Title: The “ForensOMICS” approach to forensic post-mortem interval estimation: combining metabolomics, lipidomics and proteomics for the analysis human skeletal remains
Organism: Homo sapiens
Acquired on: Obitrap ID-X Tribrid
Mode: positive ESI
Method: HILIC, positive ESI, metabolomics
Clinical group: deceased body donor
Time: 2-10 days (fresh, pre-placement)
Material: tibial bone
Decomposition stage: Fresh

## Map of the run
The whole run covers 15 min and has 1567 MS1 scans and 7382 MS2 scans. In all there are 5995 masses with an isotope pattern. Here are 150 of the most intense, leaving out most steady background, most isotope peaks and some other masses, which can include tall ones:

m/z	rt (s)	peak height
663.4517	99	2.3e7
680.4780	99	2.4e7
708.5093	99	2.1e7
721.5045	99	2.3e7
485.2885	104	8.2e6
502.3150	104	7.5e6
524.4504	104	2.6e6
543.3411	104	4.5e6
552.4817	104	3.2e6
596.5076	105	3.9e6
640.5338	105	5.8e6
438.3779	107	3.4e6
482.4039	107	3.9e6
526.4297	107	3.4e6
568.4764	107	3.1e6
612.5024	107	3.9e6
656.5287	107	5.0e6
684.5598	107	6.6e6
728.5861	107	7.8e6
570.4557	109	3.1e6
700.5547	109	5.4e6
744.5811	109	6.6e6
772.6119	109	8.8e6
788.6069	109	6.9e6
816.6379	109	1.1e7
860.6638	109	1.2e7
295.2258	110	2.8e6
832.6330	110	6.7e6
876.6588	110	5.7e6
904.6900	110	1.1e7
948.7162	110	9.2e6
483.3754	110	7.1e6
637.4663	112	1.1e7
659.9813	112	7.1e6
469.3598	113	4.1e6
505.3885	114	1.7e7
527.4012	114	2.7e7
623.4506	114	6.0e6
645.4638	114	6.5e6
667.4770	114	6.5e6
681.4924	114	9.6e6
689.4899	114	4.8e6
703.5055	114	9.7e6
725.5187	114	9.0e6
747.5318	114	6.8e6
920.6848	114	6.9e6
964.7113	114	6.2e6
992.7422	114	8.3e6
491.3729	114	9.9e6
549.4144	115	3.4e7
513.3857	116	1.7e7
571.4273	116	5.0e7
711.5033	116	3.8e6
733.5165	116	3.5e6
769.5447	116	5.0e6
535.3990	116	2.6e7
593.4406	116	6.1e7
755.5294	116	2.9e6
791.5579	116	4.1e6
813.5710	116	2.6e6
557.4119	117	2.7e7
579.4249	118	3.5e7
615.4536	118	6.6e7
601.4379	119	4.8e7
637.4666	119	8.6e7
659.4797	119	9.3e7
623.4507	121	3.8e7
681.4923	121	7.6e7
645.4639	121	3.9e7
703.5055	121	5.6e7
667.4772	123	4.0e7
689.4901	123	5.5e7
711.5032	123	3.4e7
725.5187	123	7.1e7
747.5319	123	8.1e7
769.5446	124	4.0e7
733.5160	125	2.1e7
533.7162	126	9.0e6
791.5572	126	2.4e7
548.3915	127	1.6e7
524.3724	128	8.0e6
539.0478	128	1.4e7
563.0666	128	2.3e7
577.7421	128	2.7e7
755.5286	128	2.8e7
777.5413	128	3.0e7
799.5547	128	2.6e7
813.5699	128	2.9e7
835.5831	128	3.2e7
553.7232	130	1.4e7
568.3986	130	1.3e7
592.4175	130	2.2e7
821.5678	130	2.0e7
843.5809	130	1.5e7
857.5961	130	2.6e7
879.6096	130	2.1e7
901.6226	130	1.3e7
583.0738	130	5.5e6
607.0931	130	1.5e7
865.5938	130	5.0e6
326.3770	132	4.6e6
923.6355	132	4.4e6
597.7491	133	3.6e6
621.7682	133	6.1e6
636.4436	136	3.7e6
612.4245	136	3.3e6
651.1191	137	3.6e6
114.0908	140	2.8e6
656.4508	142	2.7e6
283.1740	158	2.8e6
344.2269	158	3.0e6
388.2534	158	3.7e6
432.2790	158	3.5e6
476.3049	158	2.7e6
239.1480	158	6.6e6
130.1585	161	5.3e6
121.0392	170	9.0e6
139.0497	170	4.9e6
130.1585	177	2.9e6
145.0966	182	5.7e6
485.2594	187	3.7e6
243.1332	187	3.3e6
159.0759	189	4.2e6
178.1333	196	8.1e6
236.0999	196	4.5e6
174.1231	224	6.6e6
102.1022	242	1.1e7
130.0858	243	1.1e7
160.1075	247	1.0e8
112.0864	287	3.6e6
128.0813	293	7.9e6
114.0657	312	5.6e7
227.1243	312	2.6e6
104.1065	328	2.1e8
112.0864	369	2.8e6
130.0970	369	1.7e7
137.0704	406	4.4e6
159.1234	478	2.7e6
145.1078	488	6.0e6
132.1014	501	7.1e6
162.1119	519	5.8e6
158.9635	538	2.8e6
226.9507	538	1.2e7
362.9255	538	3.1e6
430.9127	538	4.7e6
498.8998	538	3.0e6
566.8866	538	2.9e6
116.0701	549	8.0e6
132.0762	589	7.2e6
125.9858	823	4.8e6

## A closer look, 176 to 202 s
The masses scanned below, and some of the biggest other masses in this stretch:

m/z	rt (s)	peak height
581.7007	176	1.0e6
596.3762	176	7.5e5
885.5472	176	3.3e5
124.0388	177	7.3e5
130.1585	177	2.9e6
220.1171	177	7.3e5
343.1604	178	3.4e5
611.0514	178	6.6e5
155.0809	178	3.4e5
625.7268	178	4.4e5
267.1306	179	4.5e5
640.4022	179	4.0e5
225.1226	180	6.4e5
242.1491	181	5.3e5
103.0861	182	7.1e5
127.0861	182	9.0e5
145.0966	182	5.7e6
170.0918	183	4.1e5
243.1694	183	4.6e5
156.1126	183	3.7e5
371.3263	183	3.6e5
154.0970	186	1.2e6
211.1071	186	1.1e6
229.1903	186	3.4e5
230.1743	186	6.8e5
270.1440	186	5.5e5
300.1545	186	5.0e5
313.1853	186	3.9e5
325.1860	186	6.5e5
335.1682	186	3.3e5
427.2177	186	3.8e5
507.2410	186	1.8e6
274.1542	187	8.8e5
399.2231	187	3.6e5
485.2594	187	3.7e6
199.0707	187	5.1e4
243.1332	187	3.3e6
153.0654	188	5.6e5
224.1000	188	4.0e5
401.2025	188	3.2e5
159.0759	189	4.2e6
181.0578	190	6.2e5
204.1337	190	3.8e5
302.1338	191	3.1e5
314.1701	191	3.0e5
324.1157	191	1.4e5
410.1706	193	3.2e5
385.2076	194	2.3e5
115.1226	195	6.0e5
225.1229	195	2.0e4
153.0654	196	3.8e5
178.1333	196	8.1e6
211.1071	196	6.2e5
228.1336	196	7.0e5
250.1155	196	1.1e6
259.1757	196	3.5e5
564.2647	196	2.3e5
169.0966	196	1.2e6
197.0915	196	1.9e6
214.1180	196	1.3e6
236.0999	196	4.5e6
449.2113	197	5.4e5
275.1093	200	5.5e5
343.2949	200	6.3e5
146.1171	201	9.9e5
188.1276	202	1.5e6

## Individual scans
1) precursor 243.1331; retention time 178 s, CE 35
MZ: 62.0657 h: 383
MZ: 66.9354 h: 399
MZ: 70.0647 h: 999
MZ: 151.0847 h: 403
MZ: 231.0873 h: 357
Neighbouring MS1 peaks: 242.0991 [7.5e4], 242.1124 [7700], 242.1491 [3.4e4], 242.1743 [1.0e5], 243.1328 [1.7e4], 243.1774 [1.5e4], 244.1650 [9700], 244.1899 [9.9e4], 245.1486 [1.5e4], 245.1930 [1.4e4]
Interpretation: Ion formula probably C11H19N2O4+.

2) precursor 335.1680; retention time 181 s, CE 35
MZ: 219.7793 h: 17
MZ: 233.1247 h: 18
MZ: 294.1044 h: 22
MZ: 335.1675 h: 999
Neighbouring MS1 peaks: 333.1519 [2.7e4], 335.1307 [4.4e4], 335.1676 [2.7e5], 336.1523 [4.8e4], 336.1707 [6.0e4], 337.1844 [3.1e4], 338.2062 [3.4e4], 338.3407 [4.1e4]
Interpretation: The ion is C14H24N4NaO4+. Another ion of the same compound would help confirm this.

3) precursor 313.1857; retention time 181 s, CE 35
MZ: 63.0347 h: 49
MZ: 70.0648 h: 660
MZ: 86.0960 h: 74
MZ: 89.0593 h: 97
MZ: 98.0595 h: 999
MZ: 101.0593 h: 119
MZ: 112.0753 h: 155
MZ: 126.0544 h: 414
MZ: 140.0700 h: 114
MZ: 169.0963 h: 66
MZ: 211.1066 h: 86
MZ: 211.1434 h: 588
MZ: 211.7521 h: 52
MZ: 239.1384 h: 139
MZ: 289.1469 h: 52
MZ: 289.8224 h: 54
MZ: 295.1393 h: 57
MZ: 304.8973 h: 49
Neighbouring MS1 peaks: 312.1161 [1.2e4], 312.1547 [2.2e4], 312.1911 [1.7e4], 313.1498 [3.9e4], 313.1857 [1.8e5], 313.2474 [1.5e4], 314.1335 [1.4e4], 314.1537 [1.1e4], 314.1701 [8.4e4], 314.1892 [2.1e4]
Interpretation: Ion C14H25N4O4+, likely [M+H]+ of C14H24N4O4; structure open.
Chance of each structure for C14H24N4O4 [M+H]+: CC(C)CC(NC(=O)C1CCCN1C=O)C(=O)NCC(N)=O (0.12); CCC(C)C(NC(=O)C1CCCN1C=O)C(=O)NCC(N)=O (in silico) (0.04); something else (0.84)
Annotated peaks: m/z 239.1384 C12H19N2O3+ (loss of C2H6N2O); m/z 211.1434 C11H19N2O2+ (loss of C3H6N2O2); m/z 211.1066 C10H15N2O3+ (loss of C4H10N2O); m/z 169.0963 C8H13N2O2+ (loss of C6H12N2O2); m/z 140.0700 C7H10NO2+ (loss of C7H15N3O2); m/z 126.0544 C6H8NO2+ (loss of C8H17N3O2); m/z 112.0753 C6H10NO+; m/z 101.0593 C5H9O2+; m/z 98.0595 C5H8NO+; m/z 86.0960 C5H12N+; m/z 70.0648 C4H8N+

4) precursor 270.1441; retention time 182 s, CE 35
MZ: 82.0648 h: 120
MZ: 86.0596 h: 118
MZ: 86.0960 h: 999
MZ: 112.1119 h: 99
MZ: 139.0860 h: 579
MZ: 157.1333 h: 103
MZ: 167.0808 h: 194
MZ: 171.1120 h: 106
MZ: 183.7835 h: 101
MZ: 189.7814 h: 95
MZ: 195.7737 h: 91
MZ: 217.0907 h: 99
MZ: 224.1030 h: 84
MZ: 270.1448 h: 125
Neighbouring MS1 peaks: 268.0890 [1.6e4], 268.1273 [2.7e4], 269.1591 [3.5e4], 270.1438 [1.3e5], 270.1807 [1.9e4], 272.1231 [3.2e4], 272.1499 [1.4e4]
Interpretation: Ion formula probably C12H20N3O4+.
Annotated peaks: m/z 270.1448 C12H20N3O4+ (precursor); m/z 171.1120 C8H15N2O2+ (loss of C4H5NO2); m/z 167.0808 C8H11N2O2+ (loss of C4H9NO2); m/z 157.1333 C8H17N2O+ (loss of C4H3NO3); m/z 139.0860 C7H11N2O+ (loss of C5H9NO3); m/z 112.1119 C7H14N+ (loss of C5H6N2O4); m/z 86.0960 C5H12N+ (loss of C7H8N2O4); m/z 86.0596 C4H8NO+ (loss of C8H12N2O3); m/z 82.0648 C5H8N+ (loss of C7H12N2O4)

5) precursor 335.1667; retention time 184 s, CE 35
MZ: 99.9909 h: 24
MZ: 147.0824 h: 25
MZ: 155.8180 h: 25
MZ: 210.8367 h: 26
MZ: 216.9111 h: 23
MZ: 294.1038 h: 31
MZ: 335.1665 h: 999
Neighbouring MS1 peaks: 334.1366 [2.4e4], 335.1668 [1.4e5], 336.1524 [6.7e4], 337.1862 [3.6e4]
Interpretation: Comes out with scan 3, and the two masses fit one molecule, C14H24N4O4, as [M+H]+ there and [M+Na]+ here. So this ion is probably C14H24N4NaO4+.

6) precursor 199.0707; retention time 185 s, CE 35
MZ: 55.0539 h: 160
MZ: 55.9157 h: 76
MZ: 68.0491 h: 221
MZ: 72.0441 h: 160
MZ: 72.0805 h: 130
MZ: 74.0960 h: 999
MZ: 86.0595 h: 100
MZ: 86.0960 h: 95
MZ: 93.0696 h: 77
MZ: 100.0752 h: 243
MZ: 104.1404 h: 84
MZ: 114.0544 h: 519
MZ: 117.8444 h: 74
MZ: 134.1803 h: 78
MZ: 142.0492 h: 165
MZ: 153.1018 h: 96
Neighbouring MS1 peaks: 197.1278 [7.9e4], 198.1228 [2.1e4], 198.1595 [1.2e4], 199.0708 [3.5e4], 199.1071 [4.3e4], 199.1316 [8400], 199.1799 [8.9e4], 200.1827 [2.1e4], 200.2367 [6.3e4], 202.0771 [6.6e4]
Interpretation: The ion is C8H11N2O4+. A better scan would help confirm this. The spectrum may be mixed.
Annotated peaks: m/z 142.0492 C6H8NO3+ (loss of C2H3NO); m/z 114.0544 C5H8NO2+ (loss of C3H3NO2); m/z 100.0752 C5H10NO+ (loss of C3HNO3); m/z 93.0696 C7H9+ (loss of CH2N2O4); m/z 86.0595 C4H8NO+ (loss of C4H3NO3); m/z 72.0441 C3H6NO+ (loss of C5H5NO3); m/z 68.0491 C4H6N+ (loss of C4H5NO4); m/z 55.0539 C4H7+ (loss of C4H4N2O4)

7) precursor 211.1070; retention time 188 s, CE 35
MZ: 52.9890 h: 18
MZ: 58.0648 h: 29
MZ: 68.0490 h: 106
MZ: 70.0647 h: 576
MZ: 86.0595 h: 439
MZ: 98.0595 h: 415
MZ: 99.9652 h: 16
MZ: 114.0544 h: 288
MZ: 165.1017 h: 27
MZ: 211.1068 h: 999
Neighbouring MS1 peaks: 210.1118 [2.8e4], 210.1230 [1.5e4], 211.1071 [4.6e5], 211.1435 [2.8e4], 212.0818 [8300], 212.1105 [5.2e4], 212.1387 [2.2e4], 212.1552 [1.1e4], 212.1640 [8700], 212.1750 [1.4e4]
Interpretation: Tentatively Cyclic-Pro-hyp, O=C1C2CC(O)CN2C(=O)C2CCCN12 or a related isomer (C10H14N2O3, [M+H]+).
Annotated peaks: m/z 211.1068 C10H15N2O3+ (precursor); m/z 165.1017 C9H13N2O+ (loss of CH2O2); m/z 114.0544 C5H8NO2+ (loss of C5H7NO); m/z 98.0595 C5H8NO+ (loss of C5H7NO2); m/z 86.0595 C4H8NO+ (loss of C6H7NO2); m/z 70.0647 C4H8N+ (loss of C6H7NO3); m/z 68.0490 C4H6N+ (loss of C6H9NO3); m/z 58.0648 C3H8N+ (loss of C7H7NO3)

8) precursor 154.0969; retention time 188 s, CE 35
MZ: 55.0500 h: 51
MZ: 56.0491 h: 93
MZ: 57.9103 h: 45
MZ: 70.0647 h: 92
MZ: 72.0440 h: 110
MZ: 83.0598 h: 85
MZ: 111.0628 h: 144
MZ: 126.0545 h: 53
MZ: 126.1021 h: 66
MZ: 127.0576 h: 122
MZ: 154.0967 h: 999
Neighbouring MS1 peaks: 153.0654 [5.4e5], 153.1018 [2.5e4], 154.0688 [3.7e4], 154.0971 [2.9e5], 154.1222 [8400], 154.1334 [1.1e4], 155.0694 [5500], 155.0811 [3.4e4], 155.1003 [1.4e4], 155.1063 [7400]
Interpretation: Ion formula probably C7H12N3O+.
Chance of each structure for C7H11N3O [M+H]+: 1,4,6,7,8,9a-hexahydropyrazino[1,2-a]pyrazin-9-one, O=C1NCCN2CC=NCC12 (0.13); something else (0.87)
Annotated peaks: m/z 154.0967 C7H12N3O+ (precursor); m/z 126.1021 C6H12N3+ (loss of CO); m/z 83.0598 C4H7N2+ (loss of C3H5NO); m/z 72.0440 C3H6NO+ (loss of C4H6N2); m/z 70.0647 C4H8N+ (loss of C3H4N2O); m/z 56.0491 C3H6N+ (loss of C4H6N2O)

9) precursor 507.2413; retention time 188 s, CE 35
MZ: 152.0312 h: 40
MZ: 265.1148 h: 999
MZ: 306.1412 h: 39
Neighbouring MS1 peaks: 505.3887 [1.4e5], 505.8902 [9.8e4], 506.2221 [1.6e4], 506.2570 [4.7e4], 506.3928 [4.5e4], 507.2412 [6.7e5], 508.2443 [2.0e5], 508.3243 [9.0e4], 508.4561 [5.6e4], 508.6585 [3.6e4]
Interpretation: Elutes with scan 1, and together they fit one molecule, C11H18N2O4, as [M+H]+ there and [2M+Na]+ here. The ion is then C22H36N4NaO8+.
Annotated peaks: m/z 265.1148 C11H18N2NaO4+; m/z 152.0312 C5H7NNaO3+

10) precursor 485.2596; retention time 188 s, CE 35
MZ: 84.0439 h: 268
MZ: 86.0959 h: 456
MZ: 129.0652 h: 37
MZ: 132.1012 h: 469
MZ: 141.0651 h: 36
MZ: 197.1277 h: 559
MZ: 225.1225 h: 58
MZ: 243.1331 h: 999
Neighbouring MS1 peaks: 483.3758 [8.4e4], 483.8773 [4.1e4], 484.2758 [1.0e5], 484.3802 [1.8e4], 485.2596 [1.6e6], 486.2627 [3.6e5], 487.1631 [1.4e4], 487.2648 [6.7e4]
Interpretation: Comes out with scan 1, and together they fit one molecule, C11H18N2O4, as [M+H]+ there and [2M+H]+ here. That would make the ion C22H37N4O8+.
Annotated peaks: m/z 243.1331 C11H19N2O4+; m/z 225.1225 C11H17N2O3+; m/z 197.1277 C10H17N2O2+; m/z 132.1012 C6H14NO2+; m/z 86.0959 C5H12N+; m/z 84.0439 C4H6NO+

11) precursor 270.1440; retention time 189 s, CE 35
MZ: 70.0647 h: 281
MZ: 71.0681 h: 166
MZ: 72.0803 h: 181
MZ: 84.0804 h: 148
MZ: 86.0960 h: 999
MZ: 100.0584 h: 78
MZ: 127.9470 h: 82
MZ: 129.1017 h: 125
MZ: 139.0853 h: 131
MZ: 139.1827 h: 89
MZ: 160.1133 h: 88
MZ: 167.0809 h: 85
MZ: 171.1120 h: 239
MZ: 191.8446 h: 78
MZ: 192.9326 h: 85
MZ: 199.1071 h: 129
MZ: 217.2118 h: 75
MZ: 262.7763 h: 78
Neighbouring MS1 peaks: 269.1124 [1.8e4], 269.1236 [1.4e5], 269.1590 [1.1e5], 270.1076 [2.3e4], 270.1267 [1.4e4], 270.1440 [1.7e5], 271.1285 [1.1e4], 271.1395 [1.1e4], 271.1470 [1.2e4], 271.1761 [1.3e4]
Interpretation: Ion formula probably C12H20N3O4+.
Annotated peaks: m/z 199.1071 C9H15N2O3+ (loss of C3H5NO); m/z 171.1120 C8H15N2O2+ (loss of C4H5NO2); m/z 167.0809 C8H11N2O2+ (loss of C4H9NO2); m/z 139.0853 C7H11N2O+ (loss of C5H9NO3); m/z 129.1017 C6H13N2O+ (loss of C6H7NO3); m/z 86.0960 C5H12N+ (loss of C7H8N2O4); m/z 84.0804 C5H10N+ (loss of C7H10N2O4); m/z 72.0803 C4H10N+ (loss of C8H10N2O4); m/z 70.0647 C4H8N+

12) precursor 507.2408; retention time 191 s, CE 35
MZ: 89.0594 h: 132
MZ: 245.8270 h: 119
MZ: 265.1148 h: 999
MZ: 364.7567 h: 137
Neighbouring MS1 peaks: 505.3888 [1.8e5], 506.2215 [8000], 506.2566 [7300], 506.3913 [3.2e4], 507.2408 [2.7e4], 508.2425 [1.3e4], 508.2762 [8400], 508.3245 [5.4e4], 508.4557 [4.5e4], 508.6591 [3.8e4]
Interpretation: This mass peaks at the same time as that of scan 1, and the two masses fit one molecule, C11H18N2O4, as [M+H]+ there and [2M+Na]+ here. So this ion is probably C22H36N4NaO8+.
Annotated peaks: m/z 265.1148 C11H18N2NaO4+; m/z 89.0594 C4H9O2+

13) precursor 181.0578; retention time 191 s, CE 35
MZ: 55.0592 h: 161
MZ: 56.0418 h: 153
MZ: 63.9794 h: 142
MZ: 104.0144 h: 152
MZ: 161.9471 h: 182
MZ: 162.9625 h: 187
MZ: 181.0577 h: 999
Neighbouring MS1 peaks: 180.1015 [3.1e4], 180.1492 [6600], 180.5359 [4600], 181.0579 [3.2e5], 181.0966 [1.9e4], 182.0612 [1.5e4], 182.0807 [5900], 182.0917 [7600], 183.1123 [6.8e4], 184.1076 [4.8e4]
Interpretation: The ion is C6H10N2NaO3+. Another ion of the same compound would help confirm this.

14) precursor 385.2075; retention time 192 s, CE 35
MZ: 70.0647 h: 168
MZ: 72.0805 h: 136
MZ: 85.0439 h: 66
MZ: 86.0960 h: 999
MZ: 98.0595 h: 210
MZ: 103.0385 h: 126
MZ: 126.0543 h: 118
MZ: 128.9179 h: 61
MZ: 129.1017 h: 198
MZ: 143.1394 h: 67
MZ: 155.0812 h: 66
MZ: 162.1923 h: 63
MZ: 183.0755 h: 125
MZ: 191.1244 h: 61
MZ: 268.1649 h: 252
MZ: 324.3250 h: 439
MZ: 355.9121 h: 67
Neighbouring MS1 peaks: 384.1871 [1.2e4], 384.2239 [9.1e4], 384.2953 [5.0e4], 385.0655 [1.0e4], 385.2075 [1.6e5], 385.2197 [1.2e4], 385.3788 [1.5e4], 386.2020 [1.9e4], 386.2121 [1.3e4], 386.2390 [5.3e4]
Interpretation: Ion C17H29N4O6+, likely [M+H]+ of C17H28N4O6; structure open. Another ion of the same compound would help confirm this.
Annotated peaks: m/z 268.1649 C13H22N3O3+ (loss of C4H7NO3); m/z 183.0755 C8H11N2O3+; m/z 155.0812 C7H11N2O2+; m/z 129.1017 C6H13N2O+; m/z 126.0543 C6H8NO2+; m/z 103.0385 C4H7O3+; m/z 98.0595 C5H8NO+; m/z 86.0960 C5H12N+; m/z 72.0805 C4H10N+; m/z 70.0647 C4H8N+

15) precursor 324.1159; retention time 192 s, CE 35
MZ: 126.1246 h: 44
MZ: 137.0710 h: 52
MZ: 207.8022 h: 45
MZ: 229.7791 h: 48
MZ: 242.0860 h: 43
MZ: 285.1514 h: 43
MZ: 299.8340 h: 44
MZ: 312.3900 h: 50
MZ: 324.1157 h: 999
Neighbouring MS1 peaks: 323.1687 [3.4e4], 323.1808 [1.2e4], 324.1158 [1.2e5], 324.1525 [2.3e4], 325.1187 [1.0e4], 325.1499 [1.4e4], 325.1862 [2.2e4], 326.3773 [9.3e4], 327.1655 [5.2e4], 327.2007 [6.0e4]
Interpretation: The ion is C12H19N3NaO6+. Another ion of the same compound would help confirm this.

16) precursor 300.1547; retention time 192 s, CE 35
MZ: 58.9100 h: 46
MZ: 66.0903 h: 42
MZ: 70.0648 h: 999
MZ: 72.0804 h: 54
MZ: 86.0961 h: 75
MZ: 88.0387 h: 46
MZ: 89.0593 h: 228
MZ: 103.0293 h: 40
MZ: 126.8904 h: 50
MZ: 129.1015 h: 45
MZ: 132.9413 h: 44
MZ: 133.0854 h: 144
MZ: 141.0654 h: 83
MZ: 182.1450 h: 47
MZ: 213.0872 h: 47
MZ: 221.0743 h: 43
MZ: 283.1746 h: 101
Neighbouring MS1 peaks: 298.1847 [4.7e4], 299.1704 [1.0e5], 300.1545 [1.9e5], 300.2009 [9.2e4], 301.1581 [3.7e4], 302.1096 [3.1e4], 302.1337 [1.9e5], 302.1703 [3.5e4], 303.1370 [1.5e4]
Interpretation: Ion C13H22N3O5+, likely [M+H]+ of C13H21N3O5; structure open.
Annotated peaks: m/z 141.0654 C6H9N2O2+ (loss of C7H13NO3); m/z 133.0854 C6H13O3+ (loss of C7H9N3O2); m/z 129.1015 C6H13N2O+ (loss of C7H9NO4); m/z 89.0593 C4H9O2+; m/z 88.0387 C3H6NO2+; m/z 86.0961 C5H12N+; m/z 72.0804 C4H10N+; m/z 70.0648 C4H8N+

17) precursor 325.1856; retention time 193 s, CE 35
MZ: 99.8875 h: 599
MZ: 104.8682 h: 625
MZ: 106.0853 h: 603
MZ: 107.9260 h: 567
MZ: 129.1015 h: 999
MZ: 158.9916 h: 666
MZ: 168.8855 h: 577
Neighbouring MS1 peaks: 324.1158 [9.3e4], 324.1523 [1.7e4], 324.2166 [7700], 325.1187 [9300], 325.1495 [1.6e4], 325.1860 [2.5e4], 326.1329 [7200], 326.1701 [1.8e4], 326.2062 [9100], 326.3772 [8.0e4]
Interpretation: The ion is C15H25N4O4+. A better scan would help confirm this.

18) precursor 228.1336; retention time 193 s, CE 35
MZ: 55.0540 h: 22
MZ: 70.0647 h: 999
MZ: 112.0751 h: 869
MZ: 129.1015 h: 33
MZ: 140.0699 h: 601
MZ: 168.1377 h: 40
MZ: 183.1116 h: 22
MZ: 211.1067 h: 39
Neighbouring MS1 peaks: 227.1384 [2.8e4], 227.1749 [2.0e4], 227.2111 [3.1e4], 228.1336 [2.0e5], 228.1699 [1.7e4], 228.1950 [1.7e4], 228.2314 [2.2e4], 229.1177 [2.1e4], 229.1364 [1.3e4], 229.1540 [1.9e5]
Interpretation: Ion C10H18N3O3+, likely [M+H]+ of C10H17N3O3; structure open. Likely class: Carboxylic acids and derivatives.
Chance of each structure for C10H17N3O3 [M+H]+: CC(=O)N1CCCC1C(=O)NC(C)C(N)=O (in silico) (0.16); something else (0.84)
Annotated peaks: m/z 140.0699 C7H10NO2+ (loss of C3H8N2O); m/z 112.0751 C6H10NO+ (loss of C4H8N2O2); m/z 70.0647 C4H8N+ (loss of C6H10N2O3)

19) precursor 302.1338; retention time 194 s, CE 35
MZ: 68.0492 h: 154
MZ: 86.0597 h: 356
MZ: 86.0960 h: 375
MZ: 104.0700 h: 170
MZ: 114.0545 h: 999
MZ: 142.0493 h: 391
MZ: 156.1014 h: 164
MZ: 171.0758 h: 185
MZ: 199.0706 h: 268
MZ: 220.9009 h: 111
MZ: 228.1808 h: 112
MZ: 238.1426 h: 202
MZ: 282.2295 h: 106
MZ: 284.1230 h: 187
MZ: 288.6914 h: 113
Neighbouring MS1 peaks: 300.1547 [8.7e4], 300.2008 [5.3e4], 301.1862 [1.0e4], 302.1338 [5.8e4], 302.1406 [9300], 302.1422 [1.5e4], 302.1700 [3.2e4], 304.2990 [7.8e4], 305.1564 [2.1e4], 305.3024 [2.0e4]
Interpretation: Ion C12H20N3O6+, likely [M+H]+ of C12H19N3O6; structure open.
Annotated peaks: m/z 284.1230 C12H18N3O5+ (loss of H2O); m/z 199.0706 C8H11N2O4+ (loss of C4H9NO2); m/z 171.0758 C7H11N2O3+ (loss of C5H9NO3); m/z 156.1014 C8H14NO2+ (loss of C4H6N2O4); m/z 142.0493 C6H8NO3+ (loss of C6H12N2O3); m/z 114.0545 C5H8NO2+ (loss of C7H12N2O4); m/z 104.0700 C4H10NO2+ (loss of C8H10N2O4); m/z 86.0960 C5H12N+; m/z 86.0597 C4H8NO+; m/z 68.0492 C4H6N+

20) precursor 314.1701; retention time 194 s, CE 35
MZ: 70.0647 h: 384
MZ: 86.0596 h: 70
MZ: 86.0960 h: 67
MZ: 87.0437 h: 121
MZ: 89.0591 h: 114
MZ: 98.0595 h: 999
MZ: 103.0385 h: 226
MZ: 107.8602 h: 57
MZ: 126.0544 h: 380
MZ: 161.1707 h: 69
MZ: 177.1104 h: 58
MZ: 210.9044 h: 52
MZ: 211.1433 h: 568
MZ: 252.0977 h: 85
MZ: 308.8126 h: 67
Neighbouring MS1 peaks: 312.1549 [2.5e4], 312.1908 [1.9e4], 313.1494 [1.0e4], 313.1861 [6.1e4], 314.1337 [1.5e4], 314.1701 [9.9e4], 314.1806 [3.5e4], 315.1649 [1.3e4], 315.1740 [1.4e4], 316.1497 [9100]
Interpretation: Ion C14H24N3O5+, likely [M+H]+ of C14H23N3O5; structure open.
Chance of each structure for C14H23N3O5 [M+H]+: CC(C)CC(NC(=O)C1CCCN1C=O)C(=O)NCC(=O)O (in silico) (0.08); CCC(C)C(NC(=O)C1CCCN1C=O)C(=O)NCC(=O)O (in silico) (0.08); something else (0.84)
Annotated peaks: m/z 211.1433 C11H19N2O2+ (loss of C3H5NO3); m/z 177.1104 C8H17O4+ (loss of C6H7N3O); m/z 126.0544 C6H8NO2+ (loss of C8H16N2O3); m/z 103.0385 C4H7O3+; m/z 98.0595 C5H8NO+; m/z 89.0591 C4H9O2+; m/z 87.0437 C4H7O2+; m/z 86.0960 C5H12N+; m/z 86.0596 C4H8NO+; m/z 70.0647 C4H8N+

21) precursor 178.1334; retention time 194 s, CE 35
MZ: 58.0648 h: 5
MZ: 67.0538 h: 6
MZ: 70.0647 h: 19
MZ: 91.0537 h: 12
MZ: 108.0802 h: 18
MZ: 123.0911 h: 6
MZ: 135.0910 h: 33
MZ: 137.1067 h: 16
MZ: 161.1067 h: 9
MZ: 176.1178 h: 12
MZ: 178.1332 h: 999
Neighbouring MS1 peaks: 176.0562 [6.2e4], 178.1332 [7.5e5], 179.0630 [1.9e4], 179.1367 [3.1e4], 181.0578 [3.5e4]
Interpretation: The ion is C10H16N3+.
Annotated peaks: m/z 178.1332 C10H16N3+ (precursor); m/z 161.1067 C10H13N2+ (loss of NH3); m/z 137.1067 C8H13N2+ (loss of C2H3N); m/z 135.0910 C8H11N2+ (loss of C2H5N); m/z 123.0911 C7H11N2+ (loss of C3H5N); m/z 108.0802 C7H10N+ (loss of C3H6N2); m/z 91.0537 C7H7+ (loss of C3H9N3); m/z 70.0647 C4H8N+ (loss of C6H8N2); m/z 67.0538 C5H7+ (loss of C5H9N3); m/z 58.0648 C3H8N+ (loss of C7H8N2)

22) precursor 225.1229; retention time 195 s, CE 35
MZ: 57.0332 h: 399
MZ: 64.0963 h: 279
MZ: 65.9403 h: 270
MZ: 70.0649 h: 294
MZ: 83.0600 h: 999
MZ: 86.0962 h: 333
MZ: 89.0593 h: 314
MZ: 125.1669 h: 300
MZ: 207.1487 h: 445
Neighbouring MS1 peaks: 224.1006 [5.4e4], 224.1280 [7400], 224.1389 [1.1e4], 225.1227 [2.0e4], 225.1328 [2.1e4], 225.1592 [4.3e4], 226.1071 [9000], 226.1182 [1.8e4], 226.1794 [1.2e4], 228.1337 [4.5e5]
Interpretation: The ion is C11H17N2O3+. A better scan would help confirm this. The spectrum may be mixed.
Annotated peaks: m/z 86.0962 C5H12N+ (loss of C6H5NO3); m/z 83.0600 C4H7N2+ (loss of C7H10O3); m/z 70.0649 C4H8N+ (loss of C7H9NO3); m/z 57.0332 C3H5O+ (loss of C8H12N2O2)

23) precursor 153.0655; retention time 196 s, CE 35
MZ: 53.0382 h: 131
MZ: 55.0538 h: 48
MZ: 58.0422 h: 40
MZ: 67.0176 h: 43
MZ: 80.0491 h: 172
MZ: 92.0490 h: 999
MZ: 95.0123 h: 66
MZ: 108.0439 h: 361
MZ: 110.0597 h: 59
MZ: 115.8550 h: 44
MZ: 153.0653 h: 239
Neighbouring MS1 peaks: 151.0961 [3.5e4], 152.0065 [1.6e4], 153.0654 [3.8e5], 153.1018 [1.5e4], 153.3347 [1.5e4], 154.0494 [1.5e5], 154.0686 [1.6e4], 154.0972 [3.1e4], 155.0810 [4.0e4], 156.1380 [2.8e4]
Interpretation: C7H8N2O2, [M+H]+: Cn1ccc(=O)c(C(=N)O)c1 or an isomer (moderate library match).
Annotated peaks: m/z 153.0653 C7H9N2O2+ (precursor); m/z 108.0439 C6H6NO+ (loss of CH3NO); m/z 95.0123 C5H3O2+ (loss of C2H6N2); m/z 92.0490 C6H6N+ (loss of CH3NO2); m/z 80.0491 C5H6N+ (loss of C2H3NO2); m/z 67.0176 C4H3O+ (loss of C3H6N2O); m/z 53.0382 C4H5+ (loss of C3H4N2O2)

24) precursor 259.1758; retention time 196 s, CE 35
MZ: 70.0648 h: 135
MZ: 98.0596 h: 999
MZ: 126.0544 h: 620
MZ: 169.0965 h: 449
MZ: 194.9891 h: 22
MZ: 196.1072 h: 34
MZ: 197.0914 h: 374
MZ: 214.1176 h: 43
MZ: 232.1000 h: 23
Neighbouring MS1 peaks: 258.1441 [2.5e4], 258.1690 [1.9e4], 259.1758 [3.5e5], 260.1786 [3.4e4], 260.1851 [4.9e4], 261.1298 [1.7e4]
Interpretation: Ion formula probably C11H23N4O3+.
Annotated peaks: m/z 214.1176 C9H16N3O3+ (loss of C2H7N); m/z 169.0965 C8H13N2O2+ (loss of C3H10N2O); m/z 126.0544 C6H8NO2+ (loss of C5H15N3O); m/z 98.0596 C5H8NO+ (loss of C6H15N3O2); m/z 70.0648 C4H8N+ (loss of C7H15N3O3)

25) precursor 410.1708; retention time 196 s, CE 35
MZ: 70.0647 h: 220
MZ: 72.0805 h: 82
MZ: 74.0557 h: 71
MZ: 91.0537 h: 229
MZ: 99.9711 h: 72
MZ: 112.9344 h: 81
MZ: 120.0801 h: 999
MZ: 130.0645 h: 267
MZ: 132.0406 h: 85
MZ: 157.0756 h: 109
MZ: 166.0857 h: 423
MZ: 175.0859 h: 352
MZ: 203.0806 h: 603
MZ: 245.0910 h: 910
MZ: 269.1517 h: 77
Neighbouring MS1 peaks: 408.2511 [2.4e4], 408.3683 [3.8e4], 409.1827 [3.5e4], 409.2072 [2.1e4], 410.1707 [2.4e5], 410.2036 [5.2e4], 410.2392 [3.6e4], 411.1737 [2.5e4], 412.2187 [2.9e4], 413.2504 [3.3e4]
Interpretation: Ion C22H24N3O5+, likely [M+H]+ of C22H23N3O5; structure open.
Chance of each structure for C22H23N3O5 [M+H]+: O=C(CC1NC(=O)C(Cc2ccccc2)NC1=O)NC(Cc1ccccc1)C(=O)O (in silico) (0.17); something else (0.83)
Annotated peaks: m/z 269.1517 C18H21O2+ (loss of C4H3N3O3); m/z 245.0910 C13H13N2O3+ (loss of C9H11NO2); m/z 203.0806 C11H11N2O2+; m/z 175.0859 C10H11N2O+; m/z 166.0857 C9H12NO2+; m/z 157.0756 C10H9N2+; m/z 132.0406 C3H6N3O3+; m/z 130.0645 C9H8N+; m/z 120.0801 C8H10N+; m/z 91.0537 C7H7+; m/z 72.0805 C4H10N+; m/z 70.0647 C4H8N+

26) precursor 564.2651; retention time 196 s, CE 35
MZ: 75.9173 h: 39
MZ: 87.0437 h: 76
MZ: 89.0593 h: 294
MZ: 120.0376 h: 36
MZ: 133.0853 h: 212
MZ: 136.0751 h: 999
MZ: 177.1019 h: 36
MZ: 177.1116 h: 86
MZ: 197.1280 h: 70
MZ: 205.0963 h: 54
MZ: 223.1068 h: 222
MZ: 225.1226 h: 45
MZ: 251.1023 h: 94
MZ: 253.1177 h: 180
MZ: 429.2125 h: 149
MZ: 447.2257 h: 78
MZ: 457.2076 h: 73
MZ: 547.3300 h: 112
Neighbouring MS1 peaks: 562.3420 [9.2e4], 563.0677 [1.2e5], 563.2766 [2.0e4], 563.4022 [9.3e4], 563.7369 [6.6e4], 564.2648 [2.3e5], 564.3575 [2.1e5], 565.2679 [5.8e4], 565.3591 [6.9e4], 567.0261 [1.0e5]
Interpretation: Ion C26H38N5O9+, likely [M+H]+ of C26H37N5O9; structure open. The spectrum may be mixed.
Annotated peaks: m/z 253.1177 C12H17N2O4+; m/z 225.1226 C11H17N2O3+; m/z 223.1068 C11H15N2O3+; m/z 205.0963 C11H13N2O2+; m/z 197.1280 C10H17N2O2+; m/z 136.0751 C8H10NO+; m/z 133.0853 C6H13O3+; m/z 89.0593 C4H9O2+; m/z 87.0437 C4H7O2+

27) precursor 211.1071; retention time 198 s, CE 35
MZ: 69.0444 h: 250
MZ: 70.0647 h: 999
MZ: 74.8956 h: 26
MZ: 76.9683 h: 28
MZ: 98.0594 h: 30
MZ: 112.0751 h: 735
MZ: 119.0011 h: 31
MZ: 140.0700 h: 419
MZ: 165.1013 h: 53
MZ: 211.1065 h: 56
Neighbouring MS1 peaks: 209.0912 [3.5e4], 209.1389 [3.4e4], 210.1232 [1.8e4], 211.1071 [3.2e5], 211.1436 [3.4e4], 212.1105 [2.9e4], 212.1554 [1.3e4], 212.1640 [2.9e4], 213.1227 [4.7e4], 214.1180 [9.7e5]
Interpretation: Appears at about the same time as scan 18, and together they fit one molecule, C10H17N3O3, as [M+H]+ there and [M+H-NH3]+ here. That would make the ion C10H15N2O3+.
Chance of each structure for C10H16N2O4 [M+H-H2O]+: CC(=O)N1CCCC1C(=O)NC(C)C(=O)O (in silico) (0.15); something else (0.85)
Annotated peaks: m/z 211.1065 C10H15N2O3+ (precursor); m/z 165.1013 C9H13N2O+ (loss of CH2O2); m/z 140.0700 C7H10NO2+ (loss of C3H5NO); m/z 112.0751 C6H10NO+ (loss of C4H5NO2); m/z 70.0647 C4H8N+ (loss of C6H7NO3); m/z 69.0444 C3H5N2+ (loss of C7H10O3)

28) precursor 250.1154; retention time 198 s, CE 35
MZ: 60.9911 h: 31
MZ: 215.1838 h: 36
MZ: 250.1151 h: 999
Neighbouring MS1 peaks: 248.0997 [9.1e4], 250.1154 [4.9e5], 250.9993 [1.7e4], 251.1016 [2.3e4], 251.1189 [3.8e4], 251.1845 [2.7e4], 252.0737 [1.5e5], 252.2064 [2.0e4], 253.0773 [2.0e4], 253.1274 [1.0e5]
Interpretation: Appears at about the same time as scan 18, and together they fit one molecule, C10H17N3O3, as [M+H]+ there and [M+Na]+ here. The ion is then C10H17N3NaO3+.

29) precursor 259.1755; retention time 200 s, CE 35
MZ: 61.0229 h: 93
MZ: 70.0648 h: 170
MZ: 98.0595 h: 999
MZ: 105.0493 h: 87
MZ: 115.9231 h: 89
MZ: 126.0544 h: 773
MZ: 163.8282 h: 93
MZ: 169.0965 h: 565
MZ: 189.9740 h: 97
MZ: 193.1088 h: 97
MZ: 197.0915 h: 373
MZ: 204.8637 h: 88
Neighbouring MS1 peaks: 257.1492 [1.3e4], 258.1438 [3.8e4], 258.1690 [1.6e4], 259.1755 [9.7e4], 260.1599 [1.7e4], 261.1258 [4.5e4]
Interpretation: Ion formula probably C11H23N4O3+. Likely class: Carboxylic acids and derivatives.
Annotated peaks: m/z 169.0965 C8H13N2O2+ (loss of C3H10N2O); m/z 126.0544 C6H8NO2+ (loss of C5H15N3O); m/z 98.0595 C5H8NO+ (loss of C6H15N3O2); m/z 70.0648 C4H8N+ (loss of C7H15N3O3)

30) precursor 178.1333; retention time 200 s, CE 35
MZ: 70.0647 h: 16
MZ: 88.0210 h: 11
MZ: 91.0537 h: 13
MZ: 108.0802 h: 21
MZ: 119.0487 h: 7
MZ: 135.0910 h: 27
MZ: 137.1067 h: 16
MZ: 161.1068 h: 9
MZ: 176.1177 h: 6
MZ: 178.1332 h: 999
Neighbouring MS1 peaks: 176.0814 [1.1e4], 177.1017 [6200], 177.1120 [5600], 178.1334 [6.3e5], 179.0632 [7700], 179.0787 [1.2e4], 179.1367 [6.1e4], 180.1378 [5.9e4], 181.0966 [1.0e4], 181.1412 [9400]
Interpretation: The ion is C10H16N3+.
Annotated peaks: m/z 178.1332 C10H16N3+ (precursor); m/z 161.1068 C10H13N2+ (loss of NH3); m/z 137.1067 C8H13N2+ (loss of C2H3N); m/z 135.0910 C8H11N2+ (loss of C2H5N); m/z 108.0802 C7H10N+ (loss of C3H6N2); m/z 91.0537 C7H7+ (loss of C3H9N3); m/z 70.0647 C4H8N+ (loss of C6H8N2)

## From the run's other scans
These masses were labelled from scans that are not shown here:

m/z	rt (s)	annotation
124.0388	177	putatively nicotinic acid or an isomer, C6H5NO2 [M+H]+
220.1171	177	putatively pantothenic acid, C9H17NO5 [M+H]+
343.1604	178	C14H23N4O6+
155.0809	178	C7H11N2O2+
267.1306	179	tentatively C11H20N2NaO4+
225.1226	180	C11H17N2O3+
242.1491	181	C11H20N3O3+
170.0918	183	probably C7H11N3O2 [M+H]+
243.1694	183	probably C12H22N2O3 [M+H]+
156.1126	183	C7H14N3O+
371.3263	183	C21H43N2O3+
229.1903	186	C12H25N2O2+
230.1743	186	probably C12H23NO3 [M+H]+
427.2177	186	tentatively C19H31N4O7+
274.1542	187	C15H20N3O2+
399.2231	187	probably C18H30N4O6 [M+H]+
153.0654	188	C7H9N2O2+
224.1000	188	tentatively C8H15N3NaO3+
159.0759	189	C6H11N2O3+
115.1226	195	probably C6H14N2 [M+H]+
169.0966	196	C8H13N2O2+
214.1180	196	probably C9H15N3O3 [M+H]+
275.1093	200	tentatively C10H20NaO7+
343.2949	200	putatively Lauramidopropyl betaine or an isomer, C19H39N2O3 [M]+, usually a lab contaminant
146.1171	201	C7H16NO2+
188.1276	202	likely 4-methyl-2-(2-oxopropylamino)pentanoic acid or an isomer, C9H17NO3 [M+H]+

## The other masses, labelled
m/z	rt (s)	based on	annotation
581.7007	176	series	likely a PEG-type polymer or detergent, in a series with steps of C2H4O
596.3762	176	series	likely a PEG-type polymer or detergent, in a series with steps of C2H4O
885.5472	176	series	likely a PEG-type polymer or detergent, in a series with steps of C2H4O
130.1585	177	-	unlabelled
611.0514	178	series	likely a PEG-type polymer or detergent, in a series with steps of C2H4O
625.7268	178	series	likely a PEG-type polymer or detergent, in a series with steps of C2H4O
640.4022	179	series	likely a PEG-type polymer or detergent, in a series with steps of C2H4O
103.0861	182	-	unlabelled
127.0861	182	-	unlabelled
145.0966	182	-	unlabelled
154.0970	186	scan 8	tentatively C7H12N3O+
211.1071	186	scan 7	tentatively Cyclic-Pro-hyp or an isomer, C10H14N2O3 [M+H]+
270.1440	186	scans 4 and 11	tentatively C12H20N3O4+
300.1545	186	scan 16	probably C13H21N3O5 [M+H]+
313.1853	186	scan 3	probably C14H24N4O4 [M+H]+
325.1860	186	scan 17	probably C15H25N4O4+
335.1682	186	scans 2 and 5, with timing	probably [M+Na]+ of the molecule that gives 313.1853 (C14H24N4O4)
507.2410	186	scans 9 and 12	tentatively C22H36N4NaO8+
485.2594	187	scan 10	tentatively C22H37N4O8+
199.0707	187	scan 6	probably C8H11N2O4+ (the spectrum may be mixed)
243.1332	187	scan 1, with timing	C11H19N2O4+, probably an in-source fragment of the molecule that gives 485.2594 (tentatively C22H37N4O8+)
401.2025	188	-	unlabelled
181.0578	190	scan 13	probably C6H10N2NaO3+
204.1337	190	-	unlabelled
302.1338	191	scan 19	probably C12H19N3O6 [M+H]+
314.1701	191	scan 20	probably C14H23N3O5 [M+H]+
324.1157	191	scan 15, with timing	probably [M+Na]+ of the molecule that gives 302.1338 (C12H19N3O6)
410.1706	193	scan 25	probably C22H23N3O5 [M+H]+
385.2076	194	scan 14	probably C17H28N4O6 [M+H]+
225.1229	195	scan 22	probably C11H17N2O3+ (the spectrum may be mixed)
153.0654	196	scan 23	tentatively Cn1ccc(=O)c(C(=N)O)c1 or an isomer, C7H8N2O2 [M+H]+
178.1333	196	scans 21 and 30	C10H16N3+
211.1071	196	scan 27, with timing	probably [M+H-NH3]+ of the molecule that gives 228.1336 (C10H17N3O3)
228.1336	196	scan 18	probably C10H17N3O3 [M+H]+
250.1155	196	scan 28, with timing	probably [M+Na]+ of the molecule that gives 228.1336 (C10H17N3O3)
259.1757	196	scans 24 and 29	tentatively C11H23N4O3+
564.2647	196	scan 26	probably C26H37N5O9 [M+H]+ (the spectrum may be mixed)
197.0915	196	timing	probably [M+H-NH3]+ of the molecule that gives 214.1180 (C9H15N3O3)
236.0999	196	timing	probably [M+Na]+ of the molecule that gives 214.1180 (C9H15N3O3)
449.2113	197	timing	probably [2M+Na]+ of the molecule that gives 214.1180 (C9H15N3O3)

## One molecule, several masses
- At 186 s, 2 masses probably come from one molecule, C14H24N4O4: 313.1853 [M+H]+ and 335.1682 [M+Na]+.
- At 191 s, 2 masses probably come from one molecule, C12H19N3O6: 302.1338 [M+H]+ and 324.1157 [M+Na]+.
- At 196 s, 3 masses probably come from one molecule, C10H17N3O3: 228.1336 [M+H]+, 250.1155 [M+Na]+ and 211.1071 [M+H-NH3]+.
- At 196 s, 4 masses probably come from one molecule, C9H15N3O3: 214.1180 [M+H]+, 236.0999 [M+Na]+, 449.2113 [2M+Na]+ and 197.0915 [M+H-NH3]+.